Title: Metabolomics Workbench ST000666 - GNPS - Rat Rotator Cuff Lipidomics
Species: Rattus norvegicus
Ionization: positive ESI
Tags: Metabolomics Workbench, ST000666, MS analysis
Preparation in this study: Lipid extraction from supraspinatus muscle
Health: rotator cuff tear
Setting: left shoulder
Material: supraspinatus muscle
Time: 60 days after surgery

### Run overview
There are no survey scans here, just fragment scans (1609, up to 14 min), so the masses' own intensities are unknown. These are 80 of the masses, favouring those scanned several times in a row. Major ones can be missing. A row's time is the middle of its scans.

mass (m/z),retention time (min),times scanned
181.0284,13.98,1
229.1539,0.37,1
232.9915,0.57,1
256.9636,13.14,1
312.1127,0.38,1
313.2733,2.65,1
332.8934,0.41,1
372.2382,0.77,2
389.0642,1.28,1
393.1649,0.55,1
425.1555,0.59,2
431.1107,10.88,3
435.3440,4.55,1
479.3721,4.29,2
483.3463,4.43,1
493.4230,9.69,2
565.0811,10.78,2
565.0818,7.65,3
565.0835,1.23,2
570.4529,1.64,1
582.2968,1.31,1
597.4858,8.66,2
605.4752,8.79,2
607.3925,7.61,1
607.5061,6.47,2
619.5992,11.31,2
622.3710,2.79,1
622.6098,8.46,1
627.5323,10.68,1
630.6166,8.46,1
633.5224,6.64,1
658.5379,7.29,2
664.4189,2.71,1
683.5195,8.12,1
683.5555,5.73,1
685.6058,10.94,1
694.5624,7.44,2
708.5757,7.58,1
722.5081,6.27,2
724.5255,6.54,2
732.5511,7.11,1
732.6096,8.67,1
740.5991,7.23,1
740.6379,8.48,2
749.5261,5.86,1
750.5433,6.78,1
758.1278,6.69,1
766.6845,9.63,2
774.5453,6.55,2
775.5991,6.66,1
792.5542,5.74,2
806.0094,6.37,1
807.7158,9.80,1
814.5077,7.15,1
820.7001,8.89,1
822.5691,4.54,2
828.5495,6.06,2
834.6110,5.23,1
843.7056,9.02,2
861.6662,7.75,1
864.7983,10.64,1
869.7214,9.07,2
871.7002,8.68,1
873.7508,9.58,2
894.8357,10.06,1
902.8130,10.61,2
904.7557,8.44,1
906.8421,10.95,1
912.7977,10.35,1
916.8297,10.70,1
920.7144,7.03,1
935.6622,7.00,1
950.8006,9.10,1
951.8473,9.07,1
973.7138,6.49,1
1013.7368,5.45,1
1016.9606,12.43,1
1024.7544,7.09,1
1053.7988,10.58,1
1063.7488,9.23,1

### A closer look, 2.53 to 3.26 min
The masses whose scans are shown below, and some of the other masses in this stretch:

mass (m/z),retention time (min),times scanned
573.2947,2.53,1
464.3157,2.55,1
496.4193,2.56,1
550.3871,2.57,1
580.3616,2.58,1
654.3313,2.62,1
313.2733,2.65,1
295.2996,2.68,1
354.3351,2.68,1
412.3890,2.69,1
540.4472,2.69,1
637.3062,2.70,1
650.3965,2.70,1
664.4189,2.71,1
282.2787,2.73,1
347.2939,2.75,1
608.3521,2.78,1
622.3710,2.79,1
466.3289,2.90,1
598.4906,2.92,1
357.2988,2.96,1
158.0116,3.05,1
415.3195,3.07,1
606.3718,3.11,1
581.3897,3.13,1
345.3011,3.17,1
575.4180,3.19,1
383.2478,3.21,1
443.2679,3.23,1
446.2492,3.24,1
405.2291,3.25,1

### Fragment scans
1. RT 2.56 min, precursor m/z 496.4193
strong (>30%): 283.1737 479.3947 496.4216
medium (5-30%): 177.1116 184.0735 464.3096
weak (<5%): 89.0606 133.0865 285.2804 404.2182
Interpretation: Ion C26H58NO7+, likely [M+NH4]+ of C26H54O7; structure open.
Peaks:
283.1737 = C12H27O7+
479.3947 = C26H55O7+
496.4216 = precursor

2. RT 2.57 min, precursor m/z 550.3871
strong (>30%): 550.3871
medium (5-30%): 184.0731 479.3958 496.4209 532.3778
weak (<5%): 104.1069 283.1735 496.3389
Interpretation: Lipid: LPC 20:1 (C28H56NO7P, [M+H]+). Double-bond position and branching are not determined.
Peaks:
104.1069 = C5H14NO+
184.0731 = C5H15NO4P+
496.3389 = C24H51NO7P+
532.3778 = C28H55NO6P+
550.3871 = precursor

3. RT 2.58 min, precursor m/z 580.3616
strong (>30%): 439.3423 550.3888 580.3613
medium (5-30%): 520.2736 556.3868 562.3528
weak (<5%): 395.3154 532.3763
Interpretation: The ion is C28H55NO9P+.
Peaks:
395.3154 = C24H43O4+
439.3423 = C26H47O5+
562.3528 = C28H53NO8P+
580.3613 = precursor

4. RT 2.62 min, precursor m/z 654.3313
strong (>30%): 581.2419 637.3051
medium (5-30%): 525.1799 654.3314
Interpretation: Ion formula probably C33H54NO8P2+.
Peaks:
525.1799 = C25H35O8P2+
581.2419 = C29H43O8P2+
637.3051 = C33H51O8P2+
654.3314 = precursor
Possible structures for C33H50O8P2 [M+NH4]+ (probability):
CC(C)(C)c1ccc(OP2(=O)OCC3(CO2)COP(=O)(Oc2ccc(C(C)(C)C)cc2C(C)(C)C)OC3)c(C(C)(C)C)c1: 0.38
other: 0.62

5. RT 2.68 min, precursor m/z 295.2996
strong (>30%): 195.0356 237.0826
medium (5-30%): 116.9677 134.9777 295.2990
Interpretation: Ion formula probably C20H39O+. Possibly formed in the source. Some main peaks are unassigned, so the spectrum may be mixed.

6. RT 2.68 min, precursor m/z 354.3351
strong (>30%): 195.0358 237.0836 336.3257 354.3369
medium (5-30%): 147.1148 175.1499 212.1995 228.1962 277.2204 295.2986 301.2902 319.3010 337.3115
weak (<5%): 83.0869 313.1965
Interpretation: Ion formula probably C22H44NO2+. Some main peaks are unassigned, so the spectrum may be mixed.

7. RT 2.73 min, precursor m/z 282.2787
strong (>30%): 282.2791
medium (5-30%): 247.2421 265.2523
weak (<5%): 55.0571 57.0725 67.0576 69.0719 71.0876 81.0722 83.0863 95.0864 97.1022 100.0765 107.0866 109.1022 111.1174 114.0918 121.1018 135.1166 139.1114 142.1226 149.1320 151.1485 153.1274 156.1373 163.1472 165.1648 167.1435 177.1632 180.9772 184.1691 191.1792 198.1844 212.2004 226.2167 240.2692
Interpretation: Ion C18H36NO+, likely [M+H]+ of C18H35NO; structure open.
Peaks:
83.0863 = C6H11+
95.0864 = C7H11+
97.1022 = C7H13+
100.0765 = C5H10NO+
107.0866 = C8H11+
109.1022 = C8H13+
111.1174 = C8H15+
114.0918 = C6H12NO+
121.1018 = C9H13+
135.1166 = C10H15+
139.1114 = C9H15O+
142.1226 = C8H16NO+
149.1320 = C11H17+
151.1485 = C11H19+
153.1274 = C10H17O+
156.1373 = C9H18NO+
165.1648 = C12H21+
167.1435 = C11H19O+
184.1691 = C11H22NO+
198.1844 = C12H24NO+
212.2004 = C13H26NO+
226.2167 = C14H28NO+
240.2692 = C16H34N+
247.2421 = C18H31+
265.2523 = C18H33O+
282.2791 = precursor

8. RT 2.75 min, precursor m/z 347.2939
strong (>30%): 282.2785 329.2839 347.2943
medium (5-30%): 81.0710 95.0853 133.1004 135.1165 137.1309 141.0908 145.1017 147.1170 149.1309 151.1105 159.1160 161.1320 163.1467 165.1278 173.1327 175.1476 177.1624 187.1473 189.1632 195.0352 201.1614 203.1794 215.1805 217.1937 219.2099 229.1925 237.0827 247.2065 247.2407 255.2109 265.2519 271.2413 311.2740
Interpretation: Ion formula probably C23H39O2+.
Peaks:
81.0710 = C6H9+
95.0853 = C7H11+
133.1004 = C10H13+
135.1165 = C10H15+
141.0908 = C8H13O2+
145.1017 = C11H13+
147.1170 = C11H15+
159.1160 = C12H15+
161.1320 = C12H17+
165.1278 = C11H17O+
173.1327 = C13H17+
175.1476 = C13H19+
187.1473 = C14H19+
189.1632 = C14H21+
203.1794 = C15H23+
215.1805 = C16H23+
217.1937 = C16H25+
219.2099 = C16H27+
247.2065 = C17H27O+
247.2407 = C18H31+
265.2519 = C18H33O+
271.2413 = C20H31+
311.2740 = C23H35+
329.2839 = C23H37O+
347.2943 = precursor

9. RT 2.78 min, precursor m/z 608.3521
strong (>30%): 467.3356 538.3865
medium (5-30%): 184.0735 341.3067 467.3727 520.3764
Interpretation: Ion formula probably C29H55NO10P+. This scan alone may not settle the call.
Peaks:
184.0735 = C5H15NO4P+
341.3067 = C21H41O3+
467.3356 = C27H47O6+
467.3727 = C28H51O5+
520.3764 = C27H55NO6P+

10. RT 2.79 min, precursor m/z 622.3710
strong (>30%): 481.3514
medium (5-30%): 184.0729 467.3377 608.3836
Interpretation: The ion is C30H57NO10P+.
Peaks:
184.0729 = C5H15NO4P+
467.3377 = C27H47O6+
481.3514 = C28H49O6+

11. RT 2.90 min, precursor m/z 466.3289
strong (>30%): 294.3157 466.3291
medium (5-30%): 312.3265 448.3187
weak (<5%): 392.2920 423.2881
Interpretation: The ion is C23H49NO6P+. Likely class: Glycerophospholipids.
Peaks:
294.3157 = C20H40N+
312.3265 = C20H42NO+
392.2920 = C20H43NO4P+
423.2881 = C21H44O6P+
448.3187 = C23H47NO5P+
466.3291 = precursor

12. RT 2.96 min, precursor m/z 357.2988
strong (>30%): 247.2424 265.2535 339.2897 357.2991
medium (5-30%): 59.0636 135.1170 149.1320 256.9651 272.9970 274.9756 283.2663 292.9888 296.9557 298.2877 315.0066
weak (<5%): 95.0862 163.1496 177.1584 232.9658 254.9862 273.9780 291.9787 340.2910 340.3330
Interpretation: Ion C21H41O4+, likely [M+H]+ of C21H40O4; structure open. This scan alone may not settle the call.
Peaks:
95.0862 = C7H11+
135.1170 = C10H15+
149.1320 = C11H17+
247.2424 = C18H31+
265.2535 = C18H33O+
339.2897 = C21H39O3+
357.2991 = precursor

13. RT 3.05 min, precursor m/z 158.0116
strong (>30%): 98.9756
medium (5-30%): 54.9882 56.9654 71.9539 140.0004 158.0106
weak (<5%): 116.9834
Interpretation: Reads as inorganic or metal-containing ion.

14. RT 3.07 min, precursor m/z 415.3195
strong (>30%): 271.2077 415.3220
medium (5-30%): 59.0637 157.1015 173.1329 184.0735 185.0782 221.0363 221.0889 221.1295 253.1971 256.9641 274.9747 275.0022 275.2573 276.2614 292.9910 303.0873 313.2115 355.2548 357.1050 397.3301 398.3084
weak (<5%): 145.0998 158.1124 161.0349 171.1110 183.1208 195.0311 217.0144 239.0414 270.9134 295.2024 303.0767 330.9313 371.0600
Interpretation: By mass alone: 173.1329 C13H17+, 157.1015 C12H13+. No formula scored well. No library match.

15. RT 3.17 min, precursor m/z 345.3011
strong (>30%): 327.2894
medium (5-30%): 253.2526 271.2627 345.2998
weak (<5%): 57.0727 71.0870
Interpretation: Tentatively the lipid MG 17:0 (C20H40O4, [M+H]+).
Peaks:
253.2526 = C17H33O+
271.2627 = C17H35O2+
327.2894 = C20H39O3+
345.2998 = precursor

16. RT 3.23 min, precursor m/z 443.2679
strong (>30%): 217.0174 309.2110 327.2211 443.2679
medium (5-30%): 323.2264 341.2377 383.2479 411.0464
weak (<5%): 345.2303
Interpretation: Precursor loses C2H4O2 to 383.2479. Ranked ion formulas (unconfirmed): C29H35N2O2+, score 0.36. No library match.

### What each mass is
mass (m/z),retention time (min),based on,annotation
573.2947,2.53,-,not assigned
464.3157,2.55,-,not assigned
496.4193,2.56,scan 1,probably C26H54O7 [M+NH4]+
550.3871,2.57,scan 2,"LPC 20:1, C28H56NO7P [M+H]+"
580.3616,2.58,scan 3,C28H55NO9P+
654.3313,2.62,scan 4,tentatively C33H54NO8P2+
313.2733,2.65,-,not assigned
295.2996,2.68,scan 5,tentatively C20H39O+ (the spectrum may be mixed)
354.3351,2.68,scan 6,tentatively C22H44NO2+ (the spectrum may be mixed)
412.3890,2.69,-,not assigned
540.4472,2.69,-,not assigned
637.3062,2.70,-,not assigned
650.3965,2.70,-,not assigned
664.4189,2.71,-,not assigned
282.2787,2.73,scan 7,probably C18H35NO [M+H]+
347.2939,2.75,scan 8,tentatively C23H39O2+
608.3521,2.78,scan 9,tentatively C29H55NO10P+
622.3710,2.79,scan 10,C30H57NO10P+
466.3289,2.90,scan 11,C23H49NO6P+
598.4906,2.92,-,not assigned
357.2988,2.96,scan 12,probably C21H40O4 [M+H]+
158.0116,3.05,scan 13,probably an inorganic or metal-containing ion
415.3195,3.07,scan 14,not assigned
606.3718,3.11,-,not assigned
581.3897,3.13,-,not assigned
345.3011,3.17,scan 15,"tentatively MG 17:0, C20H40O4 [M+H]+"
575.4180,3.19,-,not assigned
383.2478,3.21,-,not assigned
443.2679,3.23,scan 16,not assigned
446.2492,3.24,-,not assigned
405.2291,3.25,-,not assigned